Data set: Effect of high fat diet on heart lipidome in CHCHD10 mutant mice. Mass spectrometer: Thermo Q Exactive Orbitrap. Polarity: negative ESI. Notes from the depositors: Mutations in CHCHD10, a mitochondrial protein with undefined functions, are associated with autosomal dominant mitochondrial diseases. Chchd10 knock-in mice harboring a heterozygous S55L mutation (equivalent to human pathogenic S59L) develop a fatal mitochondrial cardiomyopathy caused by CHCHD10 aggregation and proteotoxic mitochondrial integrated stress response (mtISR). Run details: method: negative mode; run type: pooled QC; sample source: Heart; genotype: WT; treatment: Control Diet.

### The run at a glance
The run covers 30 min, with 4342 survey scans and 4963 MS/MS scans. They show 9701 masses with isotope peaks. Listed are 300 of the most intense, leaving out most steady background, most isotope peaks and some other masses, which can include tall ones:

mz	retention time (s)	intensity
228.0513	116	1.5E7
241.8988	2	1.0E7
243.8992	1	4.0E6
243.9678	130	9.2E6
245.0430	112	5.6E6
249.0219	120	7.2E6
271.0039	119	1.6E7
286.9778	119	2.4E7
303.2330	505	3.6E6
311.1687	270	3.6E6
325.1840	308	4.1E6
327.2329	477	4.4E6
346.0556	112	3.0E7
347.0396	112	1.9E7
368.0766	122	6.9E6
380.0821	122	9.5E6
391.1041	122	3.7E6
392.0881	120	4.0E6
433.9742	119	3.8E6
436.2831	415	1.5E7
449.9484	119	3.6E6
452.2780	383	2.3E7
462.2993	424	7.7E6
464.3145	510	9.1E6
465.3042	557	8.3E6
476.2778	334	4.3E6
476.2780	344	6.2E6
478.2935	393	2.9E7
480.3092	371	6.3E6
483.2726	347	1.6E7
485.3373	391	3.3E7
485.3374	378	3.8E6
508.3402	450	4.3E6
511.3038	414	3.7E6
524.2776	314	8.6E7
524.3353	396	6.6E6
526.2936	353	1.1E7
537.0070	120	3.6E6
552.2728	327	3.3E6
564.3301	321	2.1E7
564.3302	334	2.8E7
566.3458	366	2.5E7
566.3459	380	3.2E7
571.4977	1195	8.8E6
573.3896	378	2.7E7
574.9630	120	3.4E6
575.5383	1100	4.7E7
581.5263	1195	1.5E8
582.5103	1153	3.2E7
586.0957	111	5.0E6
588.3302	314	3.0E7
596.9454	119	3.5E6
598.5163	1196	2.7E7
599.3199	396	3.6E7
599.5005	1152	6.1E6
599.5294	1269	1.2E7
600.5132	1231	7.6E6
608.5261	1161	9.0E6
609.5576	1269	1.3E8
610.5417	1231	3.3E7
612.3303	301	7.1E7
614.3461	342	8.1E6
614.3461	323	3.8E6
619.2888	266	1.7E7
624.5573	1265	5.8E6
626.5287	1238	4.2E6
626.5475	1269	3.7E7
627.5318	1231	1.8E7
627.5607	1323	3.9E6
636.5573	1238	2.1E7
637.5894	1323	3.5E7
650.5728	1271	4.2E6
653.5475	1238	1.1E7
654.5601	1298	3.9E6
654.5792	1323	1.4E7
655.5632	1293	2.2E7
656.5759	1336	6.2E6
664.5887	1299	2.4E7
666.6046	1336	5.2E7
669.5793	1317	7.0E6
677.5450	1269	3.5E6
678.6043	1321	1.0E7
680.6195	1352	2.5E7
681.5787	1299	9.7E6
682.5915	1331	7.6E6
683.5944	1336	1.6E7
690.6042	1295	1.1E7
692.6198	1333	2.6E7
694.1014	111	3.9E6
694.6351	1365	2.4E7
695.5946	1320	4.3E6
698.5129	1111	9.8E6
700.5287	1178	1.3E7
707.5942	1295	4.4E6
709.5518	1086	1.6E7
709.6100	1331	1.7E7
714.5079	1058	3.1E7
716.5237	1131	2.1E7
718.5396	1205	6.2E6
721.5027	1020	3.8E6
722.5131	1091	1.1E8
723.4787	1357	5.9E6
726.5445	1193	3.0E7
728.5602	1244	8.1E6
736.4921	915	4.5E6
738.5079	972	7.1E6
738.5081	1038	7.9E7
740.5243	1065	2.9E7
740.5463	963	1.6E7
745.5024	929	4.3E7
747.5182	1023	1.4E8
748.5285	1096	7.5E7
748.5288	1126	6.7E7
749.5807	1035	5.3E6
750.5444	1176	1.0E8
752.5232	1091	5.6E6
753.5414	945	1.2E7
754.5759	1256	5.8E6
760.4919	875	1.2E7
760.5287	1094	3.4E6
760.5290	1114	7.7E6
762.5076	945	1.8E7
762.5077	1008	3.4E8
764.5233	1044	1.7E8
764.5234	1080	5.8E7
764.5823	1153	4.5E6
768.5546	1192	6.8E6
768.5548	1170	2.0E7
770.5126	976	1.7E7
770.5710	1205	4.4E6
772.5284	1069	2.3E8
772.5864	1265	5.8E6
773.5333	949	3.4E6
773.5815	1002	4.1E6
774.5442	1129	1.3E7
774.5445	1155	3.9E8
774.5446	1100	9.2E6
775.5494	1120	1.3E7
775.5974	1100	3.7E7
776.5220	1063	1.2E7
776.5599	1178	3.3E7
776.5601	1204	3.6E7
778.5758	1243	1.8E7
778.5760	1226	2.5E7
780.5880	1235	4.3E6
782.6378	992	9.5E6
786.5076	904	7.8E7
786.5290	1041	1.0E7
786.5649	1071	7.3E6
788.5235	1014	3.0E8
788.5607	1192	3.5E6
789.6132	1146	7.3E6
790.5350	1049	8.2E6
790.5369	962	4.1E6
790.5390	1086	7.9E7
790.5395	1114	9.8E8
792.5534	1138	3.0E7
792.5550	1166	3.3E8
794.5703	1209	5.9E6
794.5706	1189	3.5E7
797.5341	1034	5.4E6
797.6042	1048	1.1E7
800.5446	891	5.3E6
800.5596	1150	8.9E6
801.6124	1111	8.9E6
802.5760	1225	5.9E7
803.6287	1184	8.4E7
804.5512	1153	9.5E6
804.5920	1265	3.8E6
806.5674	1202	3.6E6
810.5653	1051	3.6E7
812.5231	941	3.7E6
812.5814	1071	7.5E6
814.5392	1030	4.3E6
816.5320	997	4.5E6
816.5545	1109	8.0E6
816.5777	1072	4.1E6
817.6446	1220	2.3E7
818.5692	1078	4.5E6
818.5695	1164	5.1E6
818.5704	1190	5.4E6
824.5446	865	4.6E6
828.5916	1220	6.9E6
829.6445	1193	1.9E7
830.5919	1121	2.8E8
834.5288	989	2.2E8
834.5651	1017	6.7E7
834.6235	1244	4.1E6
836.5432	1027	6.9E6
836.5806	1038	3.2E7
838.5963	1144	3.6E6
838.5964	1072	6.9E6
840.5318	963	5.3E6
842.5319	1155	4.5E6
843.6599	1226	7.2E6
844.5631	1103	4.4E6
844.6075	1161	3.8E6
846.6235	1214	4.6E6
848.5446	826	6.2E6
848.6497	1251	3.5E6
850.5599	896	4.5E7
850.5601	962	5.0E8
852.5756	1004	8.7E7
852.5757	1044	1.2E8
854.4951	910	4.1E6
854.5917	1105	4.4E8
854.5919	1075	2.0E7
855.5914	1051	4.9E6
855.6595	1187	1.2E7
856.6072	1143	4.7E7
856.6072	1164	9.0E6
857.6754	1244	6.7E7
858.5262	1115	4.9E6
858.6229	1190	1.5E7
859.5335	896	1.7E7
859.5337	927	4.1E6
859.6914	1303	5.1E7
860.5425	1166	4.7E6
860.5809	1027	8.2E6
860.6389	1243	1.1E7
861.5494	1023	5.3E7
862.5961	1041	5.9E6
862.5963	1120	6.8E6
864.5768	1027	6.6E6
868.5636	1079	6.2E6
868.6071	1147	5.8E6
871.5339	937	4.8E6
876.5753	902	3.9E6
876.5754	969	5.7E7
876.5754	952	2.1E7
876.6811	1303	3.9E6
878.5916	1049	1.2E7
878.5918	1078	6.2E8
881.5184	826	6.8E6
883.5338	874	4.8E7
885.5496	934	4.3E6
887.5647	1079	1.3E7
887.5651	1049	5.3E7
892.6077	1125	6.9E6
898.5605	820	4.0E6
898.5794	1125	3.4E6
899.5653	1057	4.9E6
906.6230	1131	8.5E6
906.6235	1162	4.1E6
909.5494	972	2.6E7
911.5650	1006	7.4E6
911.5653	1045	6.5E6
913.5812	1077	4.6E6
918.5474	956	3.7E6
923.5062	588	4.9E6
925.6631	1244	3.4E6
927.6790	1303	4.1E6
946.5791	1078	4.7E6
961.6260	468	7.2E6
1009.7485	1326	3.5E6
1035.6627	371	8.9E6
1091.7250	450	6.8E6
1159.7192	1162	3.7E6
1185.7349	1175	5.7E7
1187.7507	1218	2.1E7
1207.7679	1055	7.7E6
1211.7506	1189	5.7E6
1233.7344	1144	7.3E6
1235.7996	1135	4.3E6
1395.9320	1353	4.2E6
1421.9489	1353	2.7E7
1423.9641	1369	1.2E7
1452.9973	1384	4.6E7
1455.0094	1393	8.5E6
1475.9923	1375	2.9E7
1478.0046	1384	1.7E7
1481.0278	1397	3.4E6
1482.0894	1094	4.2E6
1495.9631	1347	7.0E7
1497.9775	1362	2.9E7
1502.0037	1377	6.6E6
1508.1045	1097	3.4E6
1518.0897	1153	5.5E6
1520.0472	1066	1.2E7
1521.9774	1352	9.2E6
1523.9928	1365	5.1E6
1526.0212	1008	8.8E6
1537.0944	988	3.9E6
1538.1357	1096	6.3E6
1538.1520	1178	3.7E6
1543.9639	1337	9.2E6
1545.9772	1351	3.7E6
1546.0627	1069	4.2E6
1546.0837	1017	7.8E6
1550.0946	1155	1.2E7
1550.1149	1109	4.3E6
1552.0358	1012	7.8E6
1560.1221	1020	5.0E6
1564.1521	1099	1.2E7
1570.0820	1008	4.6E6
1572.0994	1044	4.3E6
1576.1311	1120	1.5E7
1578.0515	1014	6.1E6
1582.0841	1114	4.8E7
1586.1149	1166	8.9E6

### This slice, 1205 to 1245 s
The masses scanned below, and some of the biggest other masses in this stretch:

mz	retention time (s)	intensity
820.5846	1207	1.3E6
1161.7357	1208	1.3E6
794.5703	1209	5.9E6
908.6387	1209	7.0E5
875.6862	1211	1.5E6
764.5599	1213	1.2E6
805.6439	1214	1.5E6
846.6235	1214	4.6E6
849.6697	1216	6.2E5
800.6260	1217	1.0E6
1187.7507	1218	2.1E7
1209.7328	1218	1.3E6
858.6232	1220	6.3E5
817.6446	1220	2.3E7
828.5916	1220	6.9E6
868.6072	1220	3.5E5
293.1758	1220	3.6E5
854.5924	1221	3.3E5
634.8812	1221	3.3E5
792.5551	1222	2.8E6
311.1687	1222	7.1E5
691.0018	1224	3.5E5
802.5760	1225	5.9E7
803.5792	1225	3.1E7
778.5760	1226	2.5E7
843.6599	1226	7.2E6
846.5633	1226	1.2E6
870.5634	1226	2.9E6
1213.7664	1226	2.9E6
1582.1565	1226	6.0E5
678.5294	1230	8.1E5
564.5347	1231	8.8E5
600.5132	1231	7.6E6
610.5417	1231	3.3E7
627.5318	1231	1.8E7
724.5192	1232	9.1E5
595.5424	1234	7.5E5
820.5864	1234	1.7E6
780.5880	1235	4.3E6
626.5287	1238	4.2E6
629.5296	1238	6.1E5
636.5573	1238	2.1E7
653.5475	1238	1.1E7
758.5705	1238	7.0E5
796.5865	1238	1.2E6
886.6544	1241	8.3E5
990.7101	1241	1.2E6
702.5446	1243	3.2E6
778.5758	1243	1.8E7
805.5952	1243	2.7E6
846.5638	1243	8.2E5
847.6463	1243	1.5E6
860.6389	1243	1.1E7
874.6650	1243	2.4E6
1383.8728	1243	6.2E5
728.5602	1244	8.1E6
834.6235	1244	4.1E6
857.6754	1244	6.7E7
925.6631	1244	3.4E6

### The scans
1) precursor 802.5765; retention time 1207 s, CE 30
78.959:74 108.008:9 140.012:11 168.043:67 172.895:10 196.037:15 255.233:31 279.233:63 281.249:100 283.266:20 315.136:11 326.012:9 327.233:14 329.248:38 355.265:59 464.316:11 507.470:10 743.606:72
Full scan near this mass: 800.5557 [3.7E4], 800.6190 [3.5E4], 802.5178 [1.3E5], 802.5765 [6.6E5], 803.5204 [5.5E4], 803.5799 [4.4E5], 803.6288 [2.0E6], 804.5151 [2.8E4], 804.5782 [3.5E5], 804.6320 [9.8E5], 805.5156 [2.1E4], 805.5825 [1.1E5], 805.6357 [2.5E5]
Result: C47H81NO7P-; most likely C47H82NO7P as [M-H]-. No structure assigned. A better scan would help confirm this. Estimated probability 0.92.
Annotated peaks:
78.959: O3P-
140.012: C2H7NO4P-
168.043: C4H11NO4P-
196.037: C5H11NO5P-
255.233: C16H31O2-
279.233: C18H31O2-
281.249: C18H33O2-
315.136: C15H24O5P-
327.233: C22H31O2-
329.248: C22H33O2-
355.265: C24H35O2-

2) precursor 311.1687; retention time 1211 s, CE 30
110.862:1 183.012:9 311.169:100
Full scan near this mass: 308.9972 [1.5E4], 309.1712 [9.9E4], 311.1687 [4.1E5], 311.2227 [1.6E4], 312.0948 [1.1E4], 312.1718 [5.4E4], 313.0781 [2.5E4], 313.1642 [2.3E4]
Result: [M-H]- of C17H28O3S; a weak lead is C11-LAS, CCCCCCC(CCCC)c1ccc(S(=O)(=O)O)cc1 or something close to it. A better scan would help confirm this. Estimated probability 0.67.
Possible structures for C17H28O3S [M-H]- (probability):
18% C11-LAS, CCCCCCC(CCCC)c1ccc(S(=O)(=O)O)cc1
8% 4-undecan-3-ylbenzenesulfonic acid, CCCCCCCCC(CC)c1ccc(S(=O)(=O)O)cc1
3% 4-undecylbenzenesulfonic acid, CCCCCCCCCCCc1ccc(S(=O)(=O)O)cc1
71% other
Annotated peaks:
183.012: C8H7O3S-
311.169: C17H27O3S- precursor

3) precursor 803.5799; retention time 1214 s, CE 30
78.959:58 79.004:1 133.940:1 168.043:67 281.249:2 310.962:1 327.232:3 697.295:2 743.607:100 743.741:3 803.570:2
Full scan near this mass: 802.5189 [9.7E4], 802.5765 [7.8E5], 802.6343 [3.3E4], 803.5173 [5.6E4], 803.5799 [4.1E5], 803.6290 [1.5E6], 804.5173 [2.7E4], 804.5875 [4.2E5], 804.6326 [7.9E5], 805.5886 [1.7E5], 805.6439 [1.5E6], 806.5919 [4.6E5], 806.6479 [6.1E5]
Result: Tentative composition C47H81NO7P-. The selected precursor is its M+1 isotope peak. Estimated probability 0.60. The spectrum may be mixed.

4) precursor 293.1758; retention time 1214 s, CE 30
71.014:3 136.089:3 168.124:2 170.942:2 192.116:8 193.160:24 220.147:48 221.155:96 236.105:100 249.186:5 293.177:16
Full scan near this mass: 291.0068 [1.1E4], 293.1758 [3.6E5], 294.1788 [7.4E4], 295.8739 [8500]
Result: [M-H]- of C17H26O4; probably CC(C)(C)C1=CC(O)(CCC(=O)O)C=C(C(C)(C)C)C1=O or a near isomer. Estimated probability 0.82. Class: Prenol lipids.
Possible structures for C17H26O4 [M-H]- (probability):
46% CC(C)(C)C1=CC(O)(CCC(=O)O)C=C(C(C)(C)C)C1=O
54% other
Annotated peaks:
193.160: C13H21O-
220.147: C14H20O2-•
221.155: C14H21O2-
236.105: C13H16O4-•
249.186: C16H25O2-
293.177: C17H25O4- precursor

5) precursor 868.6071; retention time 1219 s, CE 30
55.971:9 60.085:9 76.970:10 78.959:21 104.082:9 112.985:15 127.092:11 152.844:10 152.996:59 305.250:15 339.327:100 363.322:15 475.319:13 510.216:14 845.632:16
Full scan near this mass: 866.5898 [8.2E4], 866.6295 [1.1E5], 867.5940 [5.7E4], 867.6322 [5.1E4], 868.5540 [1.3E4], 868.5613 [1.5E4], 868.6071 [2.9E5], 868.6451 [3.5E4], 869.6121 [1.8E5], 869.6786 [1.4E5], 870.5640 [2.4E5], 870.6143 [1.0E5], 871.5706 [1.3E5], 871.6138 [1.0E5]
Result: [M-H]- of PS 42:3, C48H88NO10P. Estimated probability 1.00.
Annotated peaks:
78.959: O3P-
152.996: C3H6O5P-
339.327: C22H43O2-
475.319: C25H48O6P-

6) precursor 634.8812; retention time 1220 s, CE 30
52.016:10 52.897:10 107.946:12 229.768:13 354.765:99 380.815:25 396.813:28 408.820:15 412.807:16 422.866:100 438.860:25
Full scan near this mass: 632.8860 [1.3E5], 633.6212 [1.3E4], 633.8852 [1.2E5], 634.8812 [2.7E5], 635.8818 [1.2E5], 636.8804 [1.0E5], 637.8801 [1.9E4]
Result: Likely inorganic or metal-containing ion. Estimated probability 0.80.

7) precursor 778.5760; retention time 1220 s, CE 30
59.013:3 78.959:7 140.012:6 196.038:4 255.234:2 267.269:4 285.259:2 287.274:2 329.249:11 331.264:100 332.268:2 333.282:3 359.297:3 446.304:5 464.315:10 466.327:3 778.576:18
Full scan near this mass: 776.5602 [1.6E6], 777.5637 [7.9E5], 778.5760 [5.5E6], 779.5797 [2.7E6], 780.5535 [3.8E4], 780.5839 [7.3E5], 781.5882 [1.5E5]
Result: Composition C45H81NO7P-; not identified further. Estimated probability 1.00.
Annotated peaks:
78.959: O3P-
140.012: C2H7NO4P-
196.038: C5H11NO5P-
329.249: C22H33O2-
331.264: C22H35O2-
446.304: C23H45NO5P-
464.315: C23H47NO6P-
778.576: C45H81NO7P- precursor

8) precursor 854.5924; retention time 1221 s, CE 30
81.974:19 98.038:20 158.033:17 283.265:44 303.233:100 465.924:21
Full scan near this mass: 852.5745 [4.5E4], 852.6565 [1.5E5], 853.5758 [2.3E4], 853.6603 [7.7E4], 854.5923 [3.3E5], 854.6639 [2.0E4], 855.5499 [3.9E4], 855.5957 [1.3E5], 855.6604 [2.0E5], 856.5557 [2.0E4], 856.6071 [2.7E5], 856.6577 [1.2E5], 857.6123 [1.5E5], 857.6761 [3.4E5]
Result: Tentative composition C47H85NO10P-. Estimated probability 0.80. Class: Glycerophospholipids.
Annotated peaks:
283.265: C18H35O2-
303.233: C20H31O2-

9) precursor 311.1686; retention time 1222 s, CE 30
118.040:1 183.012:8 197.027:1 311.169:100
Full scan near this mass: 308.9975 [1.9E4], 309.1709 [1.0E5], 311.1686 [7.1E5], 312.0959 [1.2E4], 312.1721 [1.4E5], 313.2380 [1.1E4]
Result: [M-H]- of C17H28O3S; probably C11-LAS, CCCCCCC(CCCC)c1ccc(S(=O)(=O)O)cc1 or a near isomer. Estimated probability 0.81.
Possible structures for C17H28O3S [M-H]- (probability):
38% C11-LAS, CCCCCCC(CCCC)c1ccc(S(=O)(=O)O)cc1
17% 4-undecan-3-ylbenzenesulfonic acid, CCCCCCCCC(CC)c1ccc(S(=O)(=O)O)cc1
7% 4-undecylbenzenesulfonic acid, CCCCCCCCCCCc1ccc(S(=O)(=O)O)cc1
4% 4-undecan-2-ylbenzenesulfonic acid, CCCCCCCCCC(C)c1ccc(S(=O)(=O)O)cc1
34% other
Annotated peaks:
183.012: C8H7O3S-
197.027: C9H9O3S-
311.169: C17H27O3S- precursor

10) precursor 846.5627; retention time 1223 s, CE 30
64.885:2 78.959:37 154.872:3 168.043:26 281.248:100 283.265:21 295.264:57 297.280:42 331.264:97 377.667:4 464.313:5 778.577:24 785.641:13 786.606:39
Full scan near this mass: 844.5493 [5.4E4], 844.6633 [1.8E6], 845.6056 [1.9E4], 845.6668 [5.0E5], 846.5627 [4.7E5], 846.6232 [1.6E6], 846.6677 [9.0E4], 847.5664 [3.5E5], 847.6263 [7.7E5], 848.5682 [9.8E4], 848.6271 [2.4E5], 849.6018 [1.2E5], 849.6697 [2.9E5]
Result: Probably PE O-40:5, C45H82NO7P, as [M-H+HCOONa]-. This ion alone may not settle the call. Estimated probability 0.90. The spectrum may be mixed.
Annotated peaks:
78.959: O3P-
281.248: C18H33O2-
283.265: C18H35O2-
295.264: C19H35O2-
297.280: C19H37O2-
331.264: C22H35O2-
778.577: C45H81NO7P-

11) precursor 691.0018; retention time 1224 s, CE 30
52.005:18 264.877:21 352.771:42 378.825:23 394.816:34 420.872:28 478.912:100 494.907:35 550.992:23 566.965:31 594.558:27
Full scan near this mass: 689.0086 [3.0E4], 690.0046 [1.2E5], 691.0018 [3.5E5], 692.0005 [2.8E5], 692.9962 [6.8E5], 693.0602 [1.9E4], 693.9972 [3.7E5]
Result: Likely inorganic or metal-containing ion. Estimated probability 0.80.

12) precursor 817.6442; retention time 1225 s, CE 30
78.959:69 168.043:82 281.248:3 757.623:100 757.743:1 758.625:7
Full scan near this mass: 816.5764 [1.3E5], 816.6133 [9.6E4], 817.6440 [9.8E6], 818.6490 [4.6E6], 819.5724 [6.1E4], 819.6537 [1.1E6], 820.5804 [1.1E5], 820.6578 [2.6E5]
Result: [M+HCOO]- of SM 39:1;O2, C44H89N2O6P (rule-based lipid annotation). Only the total of carbons and double bonds is known.
Annotated peaks:
78.959: O3P-
168.043: C4H11NO4P-
757.623: C43H86N2O6P-

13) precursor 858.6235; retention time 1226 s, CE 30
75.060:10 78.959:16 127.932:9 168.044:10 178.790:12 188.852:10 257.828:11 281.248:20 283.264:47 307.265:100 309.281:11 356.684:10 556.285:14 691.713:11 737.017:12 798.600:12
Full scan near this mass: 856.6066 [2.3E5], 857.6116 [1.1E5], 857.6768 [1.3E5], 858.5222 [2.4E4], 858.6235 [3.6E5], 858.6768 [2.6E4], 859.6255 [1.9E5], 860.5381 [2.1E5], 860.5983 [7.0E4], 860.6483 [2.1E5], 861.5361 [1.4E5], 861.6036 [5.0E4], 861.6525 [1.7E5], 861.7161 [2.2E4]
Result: Fragments are those of a phosphatidylcholine. Mass fits PC 18:0_20:2, C46H88NO8P, as [M+HCOO]-.
Annotated peaks:
78.959: O3P-
168.044: C4H11NO4P-
281.248: C18H33O2-
283.264: C18H35O2-
307.265: C20H35O2-
309.281: C20H37O2-
798.600: C45H85NO8P-

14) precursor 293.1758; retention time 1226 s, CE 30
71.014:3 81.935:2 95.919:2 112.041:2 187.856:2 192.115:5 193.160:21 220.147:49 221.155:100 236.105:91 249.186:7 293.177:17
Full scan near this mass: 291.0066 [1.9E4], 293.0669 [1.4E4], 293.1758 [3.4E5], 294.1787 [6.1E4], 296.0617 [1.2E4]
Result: [M-H]- of C17H26O4; probably CC(C)(C)C1=CC(O)(CCC(=O)O)C=C(C(C)(C)C)C1=O or a near isomer. Estimated probability 0.82.
Possible structures for C17H26O4 [M-H]- (probability):
46% CC(C)(C)C1=CC(O)(CCC(=O)O)C=C(C(C)(C)C)C1=O
54% other
Annotated peaks:
193.160: C13H21O-
220.147: C14H20O2-•
221.155: C14H21O2-
236.105: C13H16O4-•
249.186: C16H25O2-
293.177: C17H25O4- precursor

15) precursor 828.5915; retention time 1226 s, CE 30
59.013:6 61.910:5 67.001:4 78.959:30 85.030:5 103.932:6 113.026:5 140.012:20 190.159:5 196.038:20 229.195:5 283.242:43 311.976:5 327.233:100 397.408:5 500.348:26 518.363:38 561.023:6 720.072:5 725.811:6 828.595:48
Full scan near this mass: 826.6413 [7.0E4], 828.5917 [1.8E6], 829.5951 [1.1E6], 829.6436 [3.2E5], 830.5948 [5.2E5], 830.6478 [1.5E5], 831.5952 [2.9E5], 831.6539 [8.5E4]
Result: Composition C49H83NO7P-; not identified further. Estimated probability 0.98.
Annotated peaks:
59.013: C2H3O2-
78.959: O3P-
85.030: C4H5O2-
140.012: C2H7NO4P-
196.038: C5H11NO5P-
229.195: C17H25-
327.233: C22H31O2-
828.595: C49H83NO7P- precursor

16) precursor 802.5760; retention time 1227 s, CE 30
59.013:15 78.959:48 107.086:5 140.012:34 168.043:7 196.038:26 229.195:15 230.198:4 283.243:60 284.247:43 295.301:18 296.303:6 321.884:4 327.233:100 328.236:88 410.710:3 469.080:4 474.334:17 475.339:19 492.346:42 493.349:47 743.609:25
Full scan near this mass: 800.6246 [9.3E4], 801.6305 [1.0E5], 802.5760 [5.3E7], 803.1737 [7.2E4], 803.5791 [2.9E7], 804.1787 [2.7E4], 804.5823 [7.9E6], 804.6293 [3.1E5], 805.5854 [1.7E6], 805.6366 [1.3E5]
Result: Composition C47H81NO7P-; not identified further. Estimated probability 0.99. Class: Glycerophospholipids.
Annotated peaks:
59.013: C2H3O2-
78.959: O3P-
107.086: C8H11-
140.012: C2H7NO4P-
168.043: C4H11NO4P-
196.038: C5H11NO5P-
229.195: C17H25-
283.243: C21H31-
295.301: C20H39O-
327.233: C22H31O2-
474.334: C25H49NO5P-
492.346: C25H51NO6P-

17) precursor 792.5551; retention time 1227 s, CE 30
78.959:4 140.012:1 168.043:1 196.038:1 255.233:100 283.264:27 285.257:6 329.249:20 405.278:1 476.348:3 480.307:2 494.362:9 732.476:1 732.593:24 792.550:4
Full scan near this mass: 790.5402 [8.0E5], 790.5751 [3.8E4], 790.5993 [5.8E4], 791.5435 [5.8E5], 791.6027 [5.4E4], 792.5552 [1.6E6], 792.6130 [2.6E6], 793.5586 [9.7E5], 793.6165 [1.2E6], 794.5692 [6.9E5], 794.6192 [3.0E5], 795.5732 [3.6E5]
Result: C45H79NO8P-; most likely C45H80NO8P as [M-H]-. No structure assigned. Estimated probability 0.99.
Possible structures for C45H80NO8P [M-H]- (probability):
17% PE-NMe2(22:5(4Z,7Z,10Z,13Z,16Z)/16:0), CCCCCC=CCC=CCC=CCC=CCC=CCCC(=O)OCC(COP(=O)(O)OCCN(C)C)OC(=O)CCCCCCCCCCCCCCC
15% PE-NMe2(16:0/22:5(4Z,7Z,10Z,13Z,16Z)), CCCCCC=CCC=CCC=CCC=CCC=CCCC(=O)OC(COC(=O)CCCCCCCCCCCCCCC)COP(=O)(O)OCCN(C)C
68% other
Annotated peaks:
255.233: C16H31O2-
283.264: C18H35O2-
329.249: C22H33O2-
494.362: C25H53NO6P-
792.550: C45H79NO8P- precursor

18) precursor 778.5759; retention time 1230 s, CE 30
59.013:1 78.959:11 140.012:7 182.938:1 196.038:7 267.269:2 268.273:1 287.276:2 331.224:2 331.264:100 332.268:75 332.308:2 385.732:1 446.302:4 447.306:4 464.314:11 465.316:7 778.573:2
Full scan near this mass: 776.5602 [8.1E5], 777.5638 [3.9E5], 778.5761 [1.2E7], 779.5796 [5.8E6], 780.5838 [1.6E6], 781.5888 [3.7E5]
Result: Appears at about the same time as scan 10, and together they fit one molecule, C45H82NO7P, as [M-H+HCOONa]- there and [M-H]- here. Tentatively the lipid PE O-40:5 (C45H82NO7P, [M-H]-). Estimated probability 0.56.
Annotated peaks:
78.959: O3P-
140.012: C2H7NO4P-
196.038: C5H11NO5P-
331.264: C22H35O2-
464.314: C23H47NO6P-
778.573: C45H81NO7P- precursor

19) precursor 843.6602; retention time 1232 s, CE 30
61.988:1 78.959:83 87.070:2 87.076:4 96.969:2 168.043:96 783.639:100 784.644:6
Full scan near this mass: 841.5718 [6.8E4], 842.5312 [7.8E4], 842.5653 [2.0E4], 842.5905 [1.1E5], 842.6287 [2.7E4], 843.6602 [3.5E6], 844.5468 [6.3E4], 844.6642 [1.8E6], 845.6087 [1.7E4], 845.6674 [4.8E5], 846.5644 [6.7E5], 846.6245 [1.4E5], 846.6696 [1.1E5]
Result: Lipid: SM 41:2;O2 (C46H91N2O6P, [M+HCOO]-).
Annotated peaks:
78.959: O3P-
168.043: C4H11NO4P-
783.639: C45H88N2O6P-

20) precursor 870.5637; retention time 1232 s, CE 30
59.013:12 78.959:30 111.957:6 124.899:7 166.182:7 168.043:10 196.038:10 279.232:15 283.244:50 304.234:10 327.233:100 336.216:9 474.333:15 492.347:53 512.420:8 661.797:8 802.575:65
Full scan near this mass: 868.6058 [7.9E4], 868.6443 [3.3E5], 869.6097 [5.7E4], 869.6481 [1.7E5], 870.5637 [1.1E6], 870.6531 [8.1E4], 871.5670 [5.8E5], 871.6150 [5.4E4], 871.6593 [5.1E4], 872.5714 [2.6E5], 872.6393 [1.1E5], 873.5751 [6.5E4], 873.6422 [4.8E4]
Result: This mass peaks at the same time as that of scan 1, and the two masses fit one molecule, C47H82NO7P, as [M-H]- there and [M-H+HCOONa]- here. Probably PE O-42:7, C47H82NO7P, as [M-H+HCOONa]-. This ion alone may not settle the call. Estimated probability 0.89.
Annotated peaks:
59.013: C2H3O2-
78.959: O3P-
279.232: C18H31O2-
283.244: C21H31-
327.233: C22H31O2-
336.216: C17H31NNaO4-
474.333: C23H50NNaO5P-
492.347: C32H46NO3-
512.420: C28H60NNaO3P-

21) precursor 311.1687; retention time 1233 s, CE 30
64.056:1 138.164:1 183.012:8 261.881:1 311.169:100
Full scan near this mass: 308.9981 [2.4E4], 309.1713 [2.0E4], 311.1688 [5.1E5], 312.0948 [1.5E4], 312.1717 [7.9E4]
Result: Tentative composition C17H27O3S-. Estimated probability 0.64.
Annotated peaks:
183.012: C8H7O3S-
311.169: C17H27O3S- precursor

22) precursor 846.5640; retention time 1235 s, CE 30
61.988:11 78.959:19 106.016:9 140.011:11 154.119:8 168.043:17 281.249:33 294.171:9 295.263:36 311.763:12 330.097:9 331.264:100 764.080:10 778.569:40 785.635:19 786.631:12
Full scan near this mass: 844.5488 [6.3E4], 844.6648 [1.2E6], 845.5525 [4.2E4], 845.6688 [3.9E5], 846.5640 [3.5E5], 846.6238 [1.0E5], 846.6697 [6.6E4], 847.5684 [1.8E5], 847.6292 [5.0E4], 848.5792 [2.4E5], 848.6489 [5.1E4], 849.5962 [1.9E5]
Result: Composition C46H82NNaO9P-; not identified further. This ion alone may not settle the call. Estimated probability 0.94.
Annotated peaks:
78.959: O3P-
281.249: C18H33O2-
294.171: C16H24NO4-
330.097: C17H16NO6-
331.264: C22H35O2-

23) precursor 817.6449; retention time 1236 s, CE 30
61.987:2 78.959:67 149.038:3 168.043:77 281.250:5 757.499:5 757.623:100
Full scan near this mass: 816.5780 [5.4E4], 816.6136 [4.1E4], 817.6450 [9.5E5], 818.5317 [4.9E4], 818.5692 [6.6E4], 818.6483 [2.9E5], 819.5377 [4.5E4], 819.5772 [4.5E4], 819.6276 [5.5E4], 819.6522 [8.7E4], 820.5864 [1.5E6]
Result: [M+HCOO]- of SM 39:1;O2, C44H89N2O6P (rule-based lipid annotation).
Annotated peaks:
78.959: O3P-
168.043: C4H11NO4P-
757.623: C43H86N2O6P-

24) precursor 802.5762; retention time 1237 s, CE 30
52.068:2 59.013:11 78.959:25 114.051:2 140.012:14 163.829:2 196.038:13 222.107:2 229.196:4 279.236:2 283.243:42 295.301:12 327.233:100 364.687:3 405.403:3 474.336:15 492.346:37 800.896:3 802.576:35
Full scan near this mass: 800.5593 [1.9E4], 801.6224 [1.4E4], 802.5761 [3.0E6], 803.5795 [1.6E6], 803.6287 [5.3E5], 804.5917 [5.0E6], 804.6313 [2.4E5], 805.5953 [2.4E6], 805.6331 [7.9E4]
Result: Elutes with scan 20, and the two masses fit one molecule, C47H82NO7P, as [M-H+HCOONa]- there and [M-H]- here. The ion is then C47H81NO7P-.
Annotated peaks:
59.013: C2H3O2-
78.959: O3P-
140.012: C2H7NO4P-
196.038: C5H11NO5P-
229.196: C17H25-
283.243: C21H31-
295.301: C20H39O-
327.233: C22H31O2-
474.336: C25H49NO5P-
492.346: C25H51NO6P-
802.576: C47H81NO7P- precursor

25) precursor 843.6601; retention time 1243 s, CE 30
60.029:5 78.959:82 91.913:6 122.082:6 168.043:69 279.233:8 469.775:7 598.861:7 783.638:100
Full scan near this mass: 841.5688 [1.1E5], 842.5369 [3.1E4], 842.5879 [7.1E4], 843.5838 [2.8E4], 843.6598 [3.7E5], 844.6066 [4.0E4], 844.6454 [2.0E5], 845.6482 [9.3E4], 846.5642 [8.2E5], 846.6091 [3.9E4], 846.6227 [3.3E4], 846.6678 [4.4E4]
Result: sphingomyelin; SM 41:2;O2; C46H91N2O6P; [M+HCOO]-. Sum composition; the individual chains are not resolved.
Annotated peaks:
78.959: O3P-
122.082: C4H12NO3-
168.043: C4H11NO4P-
279.233: C18H31O2-
783.638: C45H88N2O6P-

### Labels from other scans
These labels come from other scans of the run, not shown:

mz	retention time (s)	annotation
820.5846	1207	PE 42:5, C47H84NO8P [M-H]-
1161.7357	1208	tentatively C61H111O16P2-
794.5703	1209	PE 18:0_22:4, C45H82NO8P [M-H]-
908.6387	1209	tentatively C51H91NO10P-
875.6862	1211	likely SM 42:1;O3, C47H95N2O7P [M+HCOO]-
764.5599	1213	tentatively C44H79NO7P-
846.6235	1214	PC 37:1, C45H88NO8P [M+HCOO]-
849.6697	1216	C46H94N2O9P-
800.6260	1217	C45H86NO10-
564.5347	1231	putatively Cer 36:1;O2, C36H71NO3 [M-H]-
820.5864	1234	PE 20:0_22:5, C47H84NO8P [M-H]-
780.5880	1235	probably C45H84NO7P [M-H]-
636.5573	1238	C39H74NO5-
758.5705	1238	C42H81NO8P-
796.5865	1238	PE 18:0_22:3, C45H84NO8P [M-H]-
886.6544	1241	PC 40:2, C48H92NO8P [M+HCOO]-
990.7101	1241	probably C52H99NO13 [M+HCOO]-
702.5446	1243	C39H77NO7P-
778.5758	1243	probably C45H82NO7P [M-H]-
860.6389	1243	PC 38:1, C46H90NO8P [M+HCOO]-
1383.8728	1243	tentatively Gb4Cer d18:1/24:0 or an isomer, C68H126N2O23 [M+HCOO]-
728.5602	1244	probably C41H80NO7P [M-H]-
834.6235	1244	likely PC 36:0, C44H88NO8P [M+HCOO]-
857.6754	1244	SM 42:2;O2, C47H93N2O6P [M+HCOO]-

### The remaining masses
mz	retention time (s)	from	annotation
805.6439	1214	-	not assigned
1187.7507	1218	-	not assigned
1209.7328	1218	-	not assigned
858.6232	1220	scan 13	PC 18:0_20:2, C46H88NO8P [M+HCOO]-
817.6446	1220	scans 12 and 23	SM 39:1;O2, C44H89N2O6P [M+HCOO]-
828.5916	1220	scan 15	C49H83NO7P-
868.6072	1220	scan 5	PS 42:3, C48H88NO10P [M-H]-
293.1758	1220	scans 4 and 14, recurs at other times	likely CC(C)(C)C1=CC(O)(CCC(=O)O)C=C(C(C)(C)C)C1=O or an isomer, C17H26O4 [M-H]-, usually a lab contaminant (perhaps background, or a peak's tail)
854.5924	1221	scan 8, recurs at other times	tentatively C47H85NO10P- (perhaps background, or a peak's tail)
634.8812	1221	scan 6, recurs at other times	probably an inorganic or metal-containing ion (perhaps background, or a peak's tail)
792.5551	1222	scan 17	probably C45H80NO8P [M-H]-
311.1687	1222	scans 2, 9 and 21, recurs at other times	likely C11-LAS or an isomer, C17H28O3S [M-H]-, usually a lab contaminant (perhaps background, or a peak's tail)
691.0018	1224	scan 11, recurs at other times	probably an inorganic or metal-containing ion (perhaps background, or a peak's tail)
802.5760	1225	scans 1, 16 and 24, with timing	probably [M-H]- of the molecule that gives 870.5634 (likely PE O-42:7)
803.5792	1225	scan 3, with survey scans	probably an isotope peak of 802.5760
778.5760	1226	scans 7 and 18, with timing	probably [M-H]- of the molecule that gives 846.5633 (likely PE O-40:5)
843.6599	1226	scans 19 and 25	SM 41:2;O2, C46H91N2O6P [M+HCOO]-
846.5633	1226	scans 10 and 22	likely PE O-40:5, C45H82NO7P [M-H+HCOONa]- (the spectrum may be mixed)
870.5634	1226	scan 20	likely PE O-42:7, C47H82NO7P [M-H+HCOONa]-
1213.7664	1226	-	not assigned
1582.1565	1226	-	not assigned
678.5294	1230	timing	probably [M+CF3COO]- of the molecule that gives 564.5347 (putatively Cer 36:1;O2)
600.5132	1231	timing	probably [M+Cl]- of the molecule that gives 564.5347 (putatively Cer 36:1;O2)
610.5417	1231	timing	probably [M+HCOO]- of the molecule that gives 564.5347 (putatively Cer 36:1;O2)
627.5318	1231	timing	probably [M+NO3]- of the molecule that gives 564.5347 (putatively Cer 36:1;O2)
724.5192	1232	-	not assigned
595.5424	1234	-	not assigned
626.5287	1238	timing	probably [M+Cl]- of the molecule that gives 636.5573 (C38H73NO3)
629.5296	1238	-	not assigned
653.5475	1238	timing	probably [M+NO3]- of the molecule that gives 636.5573 (C38H73NO3)
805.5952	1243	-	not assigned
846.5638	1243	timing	probably [M-H+HCOONa]- of the molecule that gives 778.5758 (C45H82NO7P)
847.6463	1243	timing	probably [M+Cl]- of the molecule that gives 857.6754 (SM 42:2;O2)
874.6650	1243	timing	probably [M+NO3]- of the molecule that gives 857.6754 (SM 42:2;O2)
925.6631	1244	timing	probably [M+HCOO+HCOONa]- of the molecule that gives 857.6754 (SM 42:2;O2)

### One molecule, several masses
- At 1226 s, 2 masses probably come from one molecule, likely PE O-42:7 (C47H82NO7P): 870.5634 [M-H+HCOONa]- and 802.5760 [M-H]-.
- At 1226 s, 2 masses probably come from one molecule, likely PE O-40:5 (C45H82NO7P): 846.5633 [M-H+HCOONa]- and 778.5760 [M-H]-.
- At 1231 s, 5 masses probably come from one molecule, putatively Cer 36:1;O2 (C36H71NO3): 564.5347 [M-H]-, 610.5417 [M+HCOO]-, 600.5132 [M+Cl]-, 627.5318 [M+NO3]- and 678.5294 [M+CF3COO]-.
- At 1238 s, 3 masses probably come from one molecule, C38H73NO3: 636.5573 [M+HCOO]-, 626.5287 [M+Cl]- and 653.5475 [M+NO3]-.
- At 1243 s, 2 masses probably come from one molecule, C45H82NO7P: 778.5758 [M-H]- and 846.5638 [M-H+HCOONa]-.
- At 1244 s, 4 masses probably come from one molecule, SM 42:2;O2 (C47H93N2O6P): 857.6754 [M+HCOO]-, 847.6463 [M+Cl]-, 874.6650 [M+NO3]- and 925.6631 [M+HCOO+HCOONa]-.